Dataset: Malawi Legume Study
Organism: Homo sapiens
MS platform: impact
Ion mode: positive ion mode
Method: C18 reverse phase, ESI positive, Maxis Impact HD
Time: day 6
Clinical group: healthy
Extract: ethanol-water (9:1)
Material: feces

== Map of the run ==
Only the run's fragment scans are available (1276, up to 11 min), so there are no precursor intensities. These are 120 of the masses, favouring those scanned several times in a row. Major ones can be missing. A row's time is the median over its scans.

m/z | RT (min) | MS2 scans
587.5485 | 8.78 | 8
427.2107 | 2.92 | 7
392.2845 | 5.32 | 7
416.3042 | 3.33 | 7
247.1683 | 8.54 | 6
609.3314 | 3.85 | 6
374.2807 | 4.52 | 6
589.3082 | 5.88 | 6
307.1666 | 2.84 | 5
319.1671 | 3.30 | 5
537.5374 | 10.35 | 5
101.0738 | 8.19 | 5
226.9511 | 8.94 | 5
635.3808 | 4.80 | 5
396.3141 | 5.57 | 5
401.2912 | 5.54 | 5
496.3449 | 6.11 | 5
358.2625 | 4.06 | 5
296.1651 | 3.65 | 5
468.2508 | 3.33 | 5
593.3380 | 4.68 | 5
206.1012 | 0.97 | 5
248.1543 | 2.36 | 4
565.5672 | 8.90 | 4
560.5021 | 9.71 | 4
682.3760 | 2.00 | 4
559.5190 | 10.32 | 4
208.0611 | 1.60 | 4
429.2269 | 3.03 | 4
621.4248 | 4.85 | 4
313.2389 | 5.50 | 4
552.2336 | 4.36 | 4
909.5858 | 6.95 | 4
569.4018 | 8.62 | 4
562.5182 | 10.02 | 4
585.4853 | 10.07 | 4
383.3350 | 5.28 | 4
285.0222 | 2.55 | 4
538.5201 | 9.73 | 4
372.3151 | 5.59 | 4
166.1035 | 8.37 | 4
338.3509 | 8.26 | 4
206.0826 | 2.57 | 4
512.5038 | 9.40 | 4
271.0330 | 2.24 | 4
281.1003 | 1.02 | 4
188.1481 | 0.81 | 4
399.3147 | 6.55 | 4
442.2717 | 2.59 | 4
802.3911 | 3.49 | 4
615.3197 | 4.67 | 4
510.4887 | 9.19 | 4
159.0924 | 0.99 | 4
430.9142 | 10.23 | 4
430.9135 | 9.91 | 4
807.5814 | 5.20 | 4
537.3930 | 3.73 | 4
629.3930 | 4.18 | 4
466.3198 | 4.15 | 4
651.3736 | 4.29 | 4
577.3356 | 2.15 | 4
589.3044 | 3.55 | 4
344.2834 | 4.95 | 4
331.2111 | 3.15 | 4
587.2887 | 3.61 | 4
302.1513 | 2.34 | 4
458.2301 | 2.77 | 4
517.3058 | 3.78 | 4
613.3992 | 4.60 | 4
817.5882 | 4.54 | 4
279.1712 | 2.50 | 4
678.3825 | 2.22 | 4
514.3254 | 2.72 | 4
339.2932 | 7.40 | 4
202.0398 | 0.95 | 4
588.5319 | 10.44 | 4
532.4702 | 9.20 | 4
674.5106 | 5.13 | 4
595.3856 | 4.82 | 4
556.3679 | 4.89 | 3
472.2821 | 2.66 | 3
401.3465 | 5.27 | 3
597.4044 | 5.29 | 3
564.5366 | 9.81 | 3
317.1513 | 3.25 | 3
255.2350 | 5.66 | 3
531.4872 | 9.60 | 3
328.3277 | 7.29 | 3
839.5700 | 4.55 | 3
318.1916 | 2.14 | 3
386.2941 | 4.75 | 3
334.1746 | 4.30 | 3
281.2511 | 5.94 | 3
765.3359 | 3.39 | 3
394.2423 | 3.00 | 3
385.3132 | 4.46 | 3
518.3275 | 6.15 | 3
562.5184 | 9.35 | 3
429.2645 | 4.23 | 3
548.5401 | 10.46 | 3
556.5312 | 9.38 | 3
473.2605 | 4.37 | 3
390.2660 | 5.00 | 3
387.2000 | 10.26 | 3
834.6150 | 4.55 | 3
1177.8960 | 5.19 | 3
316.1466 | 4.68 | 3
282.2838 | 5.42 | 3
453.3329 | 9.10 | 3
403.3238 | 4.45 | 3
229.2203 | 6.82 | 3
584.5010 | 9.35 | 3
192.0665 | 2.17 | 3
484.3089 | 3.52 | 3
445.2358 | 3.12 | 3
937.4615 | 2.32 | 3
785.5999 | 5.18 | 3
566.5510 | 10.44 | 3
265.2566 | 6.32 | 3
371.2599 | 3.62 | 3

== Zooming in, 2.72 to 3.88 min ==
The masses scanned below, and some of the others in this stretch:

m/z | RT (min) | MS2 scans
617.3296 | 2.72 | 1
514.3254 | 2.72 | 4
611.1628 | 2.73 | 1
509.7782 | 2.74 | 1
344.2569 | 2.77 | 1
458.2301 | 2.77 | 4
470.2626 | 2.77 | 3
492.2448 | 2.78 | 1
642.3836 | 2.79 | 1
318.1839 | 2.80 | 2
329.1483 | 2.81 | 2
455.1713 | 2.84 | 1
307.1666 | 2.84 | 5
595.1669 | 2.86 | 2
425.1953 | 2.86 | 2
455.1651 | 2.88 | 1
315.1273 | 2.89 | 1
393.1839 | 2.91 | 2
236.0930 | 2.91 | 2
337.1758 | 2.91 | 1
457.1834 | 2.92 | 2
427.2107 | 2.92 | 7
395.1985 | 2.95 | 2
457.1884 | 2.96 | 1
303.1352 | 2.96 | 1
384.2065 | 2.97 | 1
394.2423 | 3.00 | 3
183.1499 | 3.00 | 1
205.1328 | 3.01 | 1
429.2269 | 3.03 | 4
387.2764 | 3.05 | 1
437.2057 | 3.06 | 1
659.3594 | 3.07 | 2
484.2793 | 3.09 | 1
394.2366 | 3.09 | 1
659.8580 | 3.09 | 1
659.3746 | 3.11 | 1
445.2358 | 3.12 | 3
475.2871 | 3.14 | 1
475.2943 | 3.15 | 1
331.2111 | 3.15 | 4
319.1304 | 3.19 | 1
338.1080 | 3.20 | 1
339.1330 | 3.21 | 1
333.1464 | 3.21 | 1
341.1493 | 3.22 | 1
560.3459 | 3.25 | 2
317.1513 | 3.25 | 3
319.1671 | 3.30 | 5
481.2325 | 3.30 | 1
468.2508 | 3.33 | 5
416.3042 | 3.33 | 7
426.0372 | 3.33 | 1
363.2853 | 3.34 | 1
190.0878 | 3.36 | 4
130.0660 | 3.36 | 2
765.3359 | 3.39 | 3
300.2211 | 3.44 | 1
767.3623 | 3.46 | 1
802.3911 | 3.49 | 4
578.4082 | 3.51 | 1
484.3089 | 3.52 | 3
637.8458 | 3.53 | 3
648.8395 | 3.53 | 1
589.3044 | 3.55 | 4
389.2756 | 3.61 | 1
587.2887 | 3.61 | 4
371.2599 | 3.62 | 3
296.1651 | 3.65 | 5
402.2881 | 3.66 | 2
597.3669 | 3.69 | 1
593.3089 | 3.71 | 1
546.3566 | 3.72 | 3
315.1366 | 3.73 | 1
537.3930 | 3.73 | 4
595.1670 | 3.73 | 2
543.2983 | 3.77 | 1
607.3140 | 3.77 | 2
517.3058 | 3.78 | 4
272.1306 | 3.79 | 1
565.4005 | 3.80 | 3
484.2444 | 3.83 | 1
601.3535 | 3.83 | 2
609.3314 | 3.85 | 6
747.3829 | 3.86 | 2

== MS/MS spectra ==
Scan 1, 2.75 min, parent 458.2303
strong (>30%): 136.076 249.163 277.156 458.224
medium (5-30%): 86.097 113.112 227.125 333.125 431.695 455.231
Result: [M+H]+ of C24H31N3O6; a weak lead is Leu-Tyr-Tyr, CC(C)CC(N)C(=O)NC(Cc1ccc(O)cc1)C(=O)NC(Cc1ccc(O)cc1)C(=O)O or something close to it.
Structure candidates for C24H31N3O6 [M+H]+, most likely first: Leu-Tyr-Tyr, CC(C)CC(N)C(=O)NC(Cc1ccc(O)cc1)C(=O)NC(Cc1ccc(O)cc1)C(=O)O, p=17%; Tyr-Leu-Tyr, CC(C)CC(NC(=O)C(N)Cc1ccc(O)cc1)C(=O)NC(Cc1ccc(O)cc1)C(=O)O, p=14%; Tyr-Ile-Tyr, CCC(C)C(NC(=O)C(N)Cc1ccc(O)cc1)C(=O)NC(Cc1ccc(O)cc1)C(=O)O, p=12%; Tyr-Tyr-Leu, CC(C)CC(NC(=O)C(Cc1ccc(O)cc1)NC(=O)C(N)Cc1ccc(O)cc1)C(=O)O, p=7%; Ile-Tyr-Tyr, CCC(C)C(N)C(=O)NC(Cc1ccc(O)cc1)C(=O)NC(Cc1ccc(O)cc1)C(=O)O, p=4%; other, p=46%

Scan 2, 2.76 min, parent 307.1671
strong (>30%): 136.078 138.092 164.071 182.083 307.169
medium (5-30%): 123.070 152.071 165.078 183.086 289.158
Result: Tentative composition C16H23N2O4+. This scan alone may not settle the call.

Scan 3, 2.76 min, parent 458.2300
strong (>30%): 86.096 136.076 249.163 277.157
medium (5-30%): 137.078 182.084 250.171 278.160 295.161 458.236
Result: [M+H]+ of C24H31N3O6; a weak lead is Tyr-Ile-Tyr, CCC(C)C(NC(=O)C(N)Cc1ccc(O)cc1)C(=O)NC(Cc1ccc(O)cc1)C(=O)O or something close to it.
Structure candidates for C24H31N3O6 [M+H]+, most likely first: Tyr-Ile-Tyr, CCC(C)C(NC(=O)C(N)Cc1ccc(O)cc1)C(=O)NC(Cc1ccc(O)cc1)C(=O)O, p=17%; Leu-Tyr-Tyr, CC(C)CC(N)C(=O)NC(Cc1ccc(O)cc1)C(=O)NC(Cc1ccc(O)cc1)C(=O)O, p=15%; Tyr-Leu-Tyr, CC(C)CC(NC(=O)C(N)Cc1ccc(O)cc1)C(=O)NC(Cc1ccc(O)cc1)C(=O)O, p=14%; Tyr-Tyr-Leu, CC(C)CC(NC(=O)C(Cc1ccc(O)cc1)NC(=O)C(N)Cc1ccc(O)cc1)C(=O)O, p=4%; Ile-Tyr-Tyr, CCC(C)C(N)C(=O)NC(Cc1ccc(O)cc1)C(=O)NC(Cc1ccc(O)cc1)C(=O)O, p=3%; other, p=47%

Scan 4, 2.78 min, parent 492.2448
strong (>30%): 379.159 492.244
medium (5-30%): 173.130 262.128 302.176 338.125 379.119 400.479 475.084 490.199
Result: Likely formula C21H35N5O7 ([M+Na]+, ion C21H35N5NaO7+). Another ion of the same compound would help confirm this.

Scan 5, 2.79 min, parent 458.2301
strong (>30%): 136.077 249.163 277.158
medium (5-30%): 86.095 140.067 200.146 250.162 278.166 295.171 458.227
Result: Precursor loses C6H12O6 to 278.166. Tentative composition C24H32N3O6+.

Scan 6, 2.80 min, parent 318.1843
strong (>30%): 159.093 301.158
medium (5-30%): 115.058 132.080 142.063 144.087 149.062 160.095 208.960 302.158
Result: Precursor loses NH3 to 301.158. Likely formula C17H23N3O3 ([M+H]+, ion C17H24N3O3+). This scan alone may not settle the call.
Structure candidates for C17H23N3O3 [M+H]+, most likely first: tryptophylisoleucine, CCC(C)C(NC(=O)C(N)Cc1c[nH]c2ccccc12)C(=O)O, p=36%; CC(C)CC(NC(=O)C(N)Cc1c[nH]c2ccccc12)C(=O)O, p=23%; other, p=41%

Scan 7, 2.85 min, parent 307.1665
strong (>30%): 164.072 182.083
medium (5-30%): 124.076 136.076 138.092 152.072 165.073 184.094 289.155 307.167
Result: Precursor loses H2O to 289.155. Ion formula C16H23N2O4+; adduct and structure open. This scan alone may not settle the call.

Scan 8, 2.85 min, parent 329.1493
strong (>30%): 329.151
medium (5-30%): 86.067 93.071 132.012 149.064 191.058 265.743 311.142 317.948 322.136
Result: Tentative composition C18H21N2O4+. This scan alone may not settle the call.

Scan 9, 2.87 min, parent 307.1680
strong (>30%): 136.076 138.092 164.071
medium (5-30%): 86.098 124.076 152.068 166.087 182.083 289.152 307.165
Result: Tentative composition C16H23N2O4+. This scan alone may not settle the call.

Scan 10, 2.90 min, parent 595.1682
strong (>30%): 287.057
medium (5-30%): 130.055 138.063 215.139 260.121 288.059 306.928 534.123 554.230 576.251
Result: Ion formula C27H31O15+; adduct and structure open. This scan alone may not settle the call.

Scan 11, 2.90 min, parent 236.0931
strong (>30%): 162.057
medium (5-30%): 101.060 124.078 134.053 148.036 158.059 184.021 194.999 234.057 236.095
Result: Ion formula C12H14NO4+; adduct and structure open. This scan alone may not settle the call. Some main peaks are unassigned, so the spectrum may be mixed.

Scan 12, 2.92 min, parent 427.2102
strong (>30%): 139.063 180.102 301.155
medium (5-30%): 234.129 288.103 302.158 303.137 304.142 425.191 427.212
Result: No annotation.

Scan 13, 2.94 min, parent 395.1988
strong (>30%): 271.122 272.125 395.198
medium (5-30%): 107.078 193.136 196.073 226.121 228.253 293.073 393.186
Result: Tentative composition C23H27N2O4+. This scan alone may not settle the call.

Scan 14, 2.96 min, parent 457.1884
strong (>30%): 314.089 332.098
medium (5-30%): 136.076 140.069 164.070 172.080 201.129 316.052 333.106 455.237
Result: By mass alone: 136.076 C8H10NO+.

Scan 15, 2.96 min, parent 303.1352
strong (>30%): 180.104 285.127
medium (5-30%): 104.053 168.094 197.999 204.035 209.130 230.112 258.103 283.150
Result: Tentative composition C16H19N2O4+. This scan alone may not settle the call. Some main peaks are unassigned, so the spectrum may be mixed.

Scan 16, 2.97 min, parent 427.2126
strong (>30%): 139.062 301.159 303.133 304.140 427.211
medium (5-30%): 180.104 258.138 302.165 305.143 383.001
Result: No annotation.

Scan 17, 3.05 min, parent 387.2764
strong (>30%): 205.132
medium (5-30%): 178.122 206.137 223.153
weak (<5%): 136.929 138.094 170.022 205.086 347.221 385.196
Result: Ion formula C20H36N4NaO2+; adduct and structure open.

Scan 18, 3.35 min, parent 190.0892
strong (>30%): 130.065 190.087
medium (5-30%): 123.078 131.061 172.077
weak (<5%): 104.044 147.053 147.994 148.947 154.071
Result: Tentative composition C8H16NO2S+. This scan alone may not settle the call. Some main peaks are unassigned, so the spectrum may be mixed.

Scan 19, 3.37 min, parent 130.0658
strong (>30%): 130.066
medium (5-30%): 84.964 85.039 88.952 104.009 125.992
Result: Tentative composition C9H8N+. This scan alone may not settle the call.

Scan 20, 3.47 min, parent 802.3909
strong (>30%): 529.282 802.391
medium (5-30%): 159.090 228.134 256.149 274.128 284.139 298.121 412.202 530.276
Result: Likely formula C40H51N9O9 ([M+H]+, ion C40H52N9O9+). This scan alone may not settle the call.

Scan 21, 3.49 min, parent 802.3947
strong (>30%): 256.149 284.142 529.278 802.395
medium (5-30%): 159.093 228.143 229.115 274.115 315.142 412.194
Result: Likely formula C40H51N9O9 ([M+H]+, ion C40H52N9O9+). This scan alone may not settle the call.

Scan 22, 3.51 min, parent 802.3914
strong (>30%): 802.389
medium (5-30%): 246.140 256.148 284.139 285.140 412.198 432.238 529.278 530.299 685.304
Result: Likely formula C40H51N9O9 ([M+H]+, ion C40H52N9O9+). This scan alone may not settle the call.
Structure candidates for C40H51N9O9 [M+H]+, most likely first: CC(C)C(NC(=O)C(CCC(N)=O)NC(=O)C(Cc1c[nH]c2ccccc12)NC(=O)C1CCCN1C(=O)C(Cc1c[nH]c2ccccc12)NC(=O)C(N)CO)C(=O)O (in silico), p=14%; other, p=86%

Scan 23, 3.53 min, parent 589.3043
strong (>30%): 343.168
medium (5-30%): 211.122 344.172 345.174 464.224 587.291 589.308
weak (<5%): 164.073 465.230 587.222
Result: [M+H]+ of C33H40N4O6; best candidate, uncertain: C=CC1=C(C)C(CC2=NC(=Cc3[nH]c(CC4NC(=O)C(C)=C4CC)c(C)c3CCC(=O)O)C(CCC(=O)O)=C2C)NC1=O.
Structure candidates for C33H40N4O6 [M+H]+, most likely first: C=CC1=C(C)C(CC2=NC(=Cc3[nH]c(CC4NC(=O)C(C)=C4CC)c(C)c3CCC(=O)O)C(CCC(=O)O)=C2C)NC1=O, p=57%; other, p=43%

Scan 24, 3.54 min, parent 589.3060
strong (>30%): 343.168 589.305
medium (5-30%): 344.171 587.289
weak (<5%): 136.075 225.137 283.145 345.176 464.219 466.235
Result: [M+H]+ of C33H40N4O6; best candidate, uncertain: C=CC1=C(C)C(CC2=NC(=Cc3[nH]c(CC4NC(=O)C(C)=C4CC)c(C)c3CCC(=O)O)C(CCC(=O)O)=C2C)NC1=O.
Structure candidates for C33H40N4O6 [M+H]+, most likely first: C=CC1=C(C)C(CC2=NC(=Cc3[nH]c(CC4NC(=O)C(C)=C4CC)c(C)c3CCC(=O)O)C(CCC(=O)O)=C2C)NC1=O, p=59%; other, p=41%

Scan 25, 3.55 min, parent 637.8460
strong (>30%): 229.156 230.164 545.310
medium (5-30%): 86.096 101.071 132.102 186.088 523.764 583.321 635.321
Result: By mass alone: 101.071 C4H9N2O+, 86.096 C5H12N+.

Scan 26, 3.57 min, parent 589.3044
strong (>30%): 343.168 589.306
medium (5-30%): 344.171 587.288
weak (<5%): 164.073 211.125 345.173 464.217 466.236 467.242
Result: [M+H]+ of C33H40N4O6; best candidate, uncertain: C=CC1=C(C)C(CC2=NC(=Cc3[nH]c(CC4NC(=O)C(C)=C4CC)c(C)c3CCC(=O)O)C(CCC(=O)O)=C2C)NC1=O.
Structure candidates for C33H40N4O6 [M+H]+, most likely first: C=CC1=C(C)C(CC2=NC(=Cc3[nH]c(CC4NC(=O)C(C)=C4CC)c(C)c3CCC(=O)O)C(CCC(=O)O)=C2C)NC1=O, p=59%; other, p=41%

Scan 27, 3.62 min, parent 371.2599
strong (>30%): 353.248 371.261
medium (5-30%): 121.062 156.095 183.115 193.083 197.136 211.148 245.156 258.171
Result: Precursor loses H2O to 353.248. Tentative composition C24H35O3+.

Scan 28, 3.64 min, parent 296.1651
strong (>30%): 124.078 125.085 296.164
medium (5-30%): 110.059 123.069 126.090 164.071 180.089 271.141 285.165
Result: Tentative composition C19H22NO2+. This scan alone may not settle the call.

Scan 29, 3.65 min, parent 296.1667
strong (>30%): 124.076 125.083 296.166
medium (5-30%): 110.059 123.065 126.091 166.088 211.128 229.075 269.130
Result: Tentative composition C19H22NO2+. This scan alone may not settle the call.

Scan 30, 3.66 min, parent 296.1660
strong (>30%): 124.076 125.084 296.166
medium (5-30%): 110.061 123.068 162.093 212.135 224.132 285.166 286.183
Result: Tentative composition C19H22NO2+. This scan alone may not settle the call.

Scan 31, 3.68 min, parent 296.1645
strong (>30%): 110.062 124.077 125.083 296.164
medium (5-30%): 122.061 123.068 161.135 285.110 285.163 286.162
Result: Ion formula C19H22NO2+; adduct and structure open.

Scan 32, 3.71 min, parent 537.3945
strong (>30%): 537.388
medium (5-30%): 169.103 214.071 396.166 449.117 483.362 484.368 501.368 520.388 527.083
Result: Precursor loses 3 H2O to 483.362.

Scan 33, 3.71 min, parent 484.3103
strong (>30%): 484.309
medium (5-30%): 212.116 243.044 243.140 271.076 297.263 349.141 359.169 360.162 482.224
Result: No annotation.

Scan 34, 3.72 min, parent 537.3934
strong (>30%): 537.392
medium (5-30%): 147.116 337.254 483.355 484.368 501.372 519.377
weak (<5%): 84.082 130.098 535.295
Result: Precursor loses 2 H2O to 501.372. Tentative composition C30H53N2O6+.
Structure candidates for C30H52N2O6 [M+H]+, most likely first: Lys-CA, CC(CCC(=O)NC(CCCCN)C(=O)O)C1CCC2C3C(O)CC4CC(O)CCC4(C)C3CC(O)C12C, p=15%; other, p=85%

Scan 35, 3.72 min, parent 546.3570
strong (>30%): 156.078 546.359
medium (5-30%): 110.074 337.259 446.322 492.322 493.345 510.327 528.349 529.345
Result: Precursor loses H2O to 528.349, 3 H2O to 492.322.

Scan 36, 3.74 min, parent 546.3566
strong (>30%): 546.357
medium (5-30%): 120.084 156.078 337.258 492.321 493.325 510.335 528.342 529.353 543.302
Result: Precursor loses 2 H2O to 510.335. [M+H]+ of C30H47N3O6; a weak lead is His-CA, CC(CCC(=O)NC(Cc1cnc[nH]1)C(=O)O)C1CCC2C3C(O)CC4CC(O)CCC4(C)C3CC(O)C12C or something close to it.
Structure candidates for C30H47N3O6 [M+H]+, most likely first: His-CA, CC(CCC(=O)NC(Cc1cnc[nH]1)C(=O)O)C1CCC2C3C(O)CC4CC(O)CCC4(C)C3CC(O)C12C, p=22%; CC(CCC(=O)c1ncc(CC(N)C(=O)O)[nH]1)C1CCC2C3C(O)CC4CC(O)CCC4(C)C3CC(O)C12C, p=7%; other, p=71%

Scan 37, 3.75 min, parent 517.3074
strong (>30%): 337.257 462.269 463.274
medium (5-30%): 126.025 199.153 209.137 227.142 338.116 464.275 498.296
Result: Likely formula C29H44N2O4S ([M+H]+, ion C29H45N2O4S+). This scan alone may not settle the call.
Structure candidates for C29H44N2O4S [M+H]+, most likely first: CC(CCC(=O)NN=Cc1cccs1)C1CCC2C3C(O)CC4CC(O)CCC4(C)C3CC(O)C12C, p=25%; other, p=75%

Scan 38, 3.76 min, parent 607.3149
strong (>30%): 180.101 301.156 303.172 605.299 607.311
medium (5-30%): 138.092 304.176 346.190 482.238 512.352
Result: Tentative composition C33H43N4O7+. This scan alone may not settle the call.

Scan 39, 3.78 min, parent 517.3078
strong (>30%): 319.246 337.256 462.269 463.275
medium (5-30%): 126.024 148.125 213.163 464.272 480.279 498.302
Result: [M+H]+ of C29H44N2O4S; a weak lead is CC(CCC(=O)NN=Cc1cccs1)C1CCC2C3C(O)CC4CC(O)CCC4(C)C3CC(O)C12C or something close to it.
Structure candidates for C29H44N2O4S [M+H]+, most likely first: CC(CCC(=O)NN=Cc1cccs1)C1CCC2C3C(O)CC4CC(O)CCC4(C)C3CC(O)C12C, p=40%; other, p=60%

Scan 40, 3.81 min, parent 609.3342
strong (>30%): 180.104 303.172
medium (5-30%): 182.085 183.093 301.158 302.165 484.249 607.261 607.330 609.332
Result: Tentative composition C33H45N4O7+. This scan alone may not settle the call.
Structure candidates for C33H44N4O7 [M+H]+, most likely first: CCC1=C(C)C(Cc2[nH]c(Cc3[nH]c(CC4NC(=O)C(C)=C4CCO)c(C)c3CCC(=O)O)c(CCC(=O)O)c2C)NC1=O, p=12%; other, p=88%

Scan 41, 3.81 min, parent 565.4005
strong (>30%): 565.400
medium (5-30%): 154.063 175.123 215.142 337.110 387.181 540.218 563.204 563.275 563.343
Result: No confident match or formula.

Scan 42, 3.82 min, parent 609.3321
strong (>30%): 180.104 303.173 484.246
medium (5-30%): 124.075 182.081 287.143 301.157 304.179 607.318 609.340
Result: Tentative composition C33H45N4O7+.
Structure candidates for C33H44N4O7 [M+H]+, most likely first: CCC1=C(C)C(Cc2[nH]c(Cc3[nH]c(CC4NC(=O)C(C)=C4CCO)c(C)c3CCC(=O)O)c(CCC(=O)O)c2C)NC1=O, p=19%; other, p=81%

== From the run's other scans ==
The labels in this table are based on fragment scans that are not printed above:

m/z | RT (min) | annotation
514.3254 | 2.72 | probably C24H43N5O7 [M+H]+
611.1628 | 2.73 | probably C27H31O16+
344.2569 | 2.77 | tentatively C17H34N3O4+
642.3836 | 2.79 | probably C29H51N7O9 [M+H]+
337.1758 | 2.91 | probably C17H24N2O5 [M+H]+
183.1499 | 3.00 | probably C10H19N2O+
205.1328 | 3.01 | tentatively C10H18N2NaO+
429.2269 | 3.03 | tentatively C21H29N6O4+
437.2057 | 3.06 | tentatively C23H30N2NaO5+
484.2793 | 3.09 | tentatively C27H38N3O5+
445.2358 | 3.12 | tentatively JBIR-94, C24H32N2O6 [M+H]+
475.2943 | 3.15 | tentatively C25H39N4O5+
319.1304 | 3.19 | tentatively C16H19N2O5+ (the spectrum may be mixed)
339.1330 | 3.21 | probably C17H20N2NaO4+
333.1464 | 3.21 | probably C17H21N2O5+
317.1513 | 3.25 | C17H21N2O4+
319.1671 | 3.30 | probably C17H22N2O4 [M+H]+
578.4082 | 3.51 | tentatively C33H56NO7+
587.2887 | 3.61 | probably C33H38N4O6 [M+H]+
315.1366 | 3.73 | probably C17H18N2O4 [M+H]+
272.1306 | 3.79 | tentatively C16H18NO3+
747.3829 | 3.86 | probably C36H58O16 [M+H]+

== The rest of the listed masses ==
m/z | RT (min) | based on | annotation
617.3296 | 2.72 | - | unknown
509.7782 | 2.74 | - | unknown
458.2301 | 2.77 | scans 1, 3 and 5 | tentatively Leu-Tyr-Tyr or an isomer, C24H31N3O6 [M+H]+
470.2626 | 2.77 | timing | probably [M+H]+ of the molecule that gives 492.2448 (C21H35N5O7)
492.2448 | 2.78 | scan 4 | probably C21H35N5O7 [M+Na]+
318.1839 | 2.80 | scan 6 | probably C17H23N3O3 [M+H]+
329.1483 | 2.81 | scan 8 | tentatively C18H21N2O4+
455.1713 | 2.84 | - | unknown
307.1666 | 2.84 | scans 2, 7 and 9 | tentatively C16H23N2O4+
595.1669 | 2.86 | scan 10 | probably C27H31O15+
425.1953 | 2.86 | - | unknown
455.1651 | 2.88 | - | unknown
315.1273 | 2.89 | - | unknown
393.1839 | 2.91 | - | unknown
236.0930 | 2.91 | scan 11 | probably C12H14NO4+ (the spectrum may be mixed)
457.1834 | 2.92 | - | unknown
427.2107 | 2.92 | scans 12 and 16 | unknown
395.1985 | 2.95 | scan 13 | tentatively C23H27N2O4+
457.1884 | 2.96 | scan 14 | unknown
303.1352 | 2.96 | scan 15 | tentatively C16H19N2O4+ (the spectrum may be mixed)
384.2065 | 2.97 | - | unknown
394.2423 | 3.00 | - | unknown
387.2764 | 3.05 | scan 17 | C20H36N4NaO2+
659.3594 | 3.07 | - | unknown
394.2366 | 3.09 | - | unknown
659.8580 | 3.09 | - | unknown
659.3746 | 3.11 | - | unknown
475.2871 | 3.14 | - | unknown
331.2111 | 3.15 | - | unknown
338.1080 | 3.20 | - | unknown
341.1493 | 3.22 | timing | probably [M+Na]+ of the molecule that gives 319.1671 (C17H22N2O4)
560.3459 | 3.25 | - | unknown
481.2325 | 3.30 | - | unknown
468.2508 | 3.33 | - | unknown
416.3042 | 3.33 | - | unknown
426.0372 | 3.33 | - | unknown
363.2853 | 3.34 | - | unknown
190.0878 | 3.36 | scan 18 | tentatively C8H16NO2S+ (the spectrum may be mixed)
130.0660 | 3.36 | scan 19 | tentatively C9H8N+
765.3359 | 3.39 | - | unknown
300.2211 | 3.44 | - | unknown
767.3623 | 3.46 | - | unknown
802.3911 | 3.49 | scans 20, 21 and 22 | probably C40H51N9O9 [M+H]+
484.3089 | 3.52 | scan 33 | unknown
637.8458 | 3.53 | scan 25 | unknown
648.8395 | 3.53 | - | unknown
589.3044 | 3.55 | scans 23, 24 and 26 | tentatively C=CC1=C(C)C(CC2=NC(=Cc3[nH]c(CC4NC(=O)C(C)=C4CC)c(C)c3CCC(=O)O)C(CCC(=O)O)=C2C)NC1=O, C33H40N4O6 [M+H]+
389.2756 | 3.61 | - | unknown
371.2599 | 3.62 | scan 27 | tentatively C24H35O3+
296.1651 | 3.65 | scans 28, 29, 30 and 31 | tentatively C19H22NO2+
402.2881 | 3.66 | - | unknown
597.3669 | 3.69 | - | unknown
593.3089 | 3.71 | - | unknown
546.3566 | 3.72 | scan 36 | tentatively His-CA or an isomer, C30H47N3O6 [M+H]+
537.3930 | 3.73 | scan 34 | tentatively C30H53N2O6+
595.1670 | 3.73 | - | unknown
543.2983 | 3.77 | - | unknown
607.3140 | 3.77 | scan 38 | tentatively C33H43N4O7+
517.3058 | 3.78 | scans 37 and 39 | tentatively CC(CCC(=O)NN=Cc1cccs1)C1CCC2C3C(O)CC4CC(O)CCC4(C)C3CC(O)C12C or an isomer, C29H44N2O4S [M+H]+
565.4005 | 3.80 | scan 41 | unknown
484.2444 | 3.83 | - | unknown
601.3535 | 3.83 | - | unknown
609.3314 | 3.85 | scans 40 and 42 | tentatively C33H45N4O7+

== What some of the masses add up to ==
- At 2.78 min, 2 masses probably come from one molecule, C21H35N5O7: 492.2448 [M+Na]+ and 470.2626 [M+H]+.
- At 3.30 min, 2 masses probably come from one molecule, C17H22N2O4: 319.1671 [M+H]+ and 341.1493 [M+Na]+.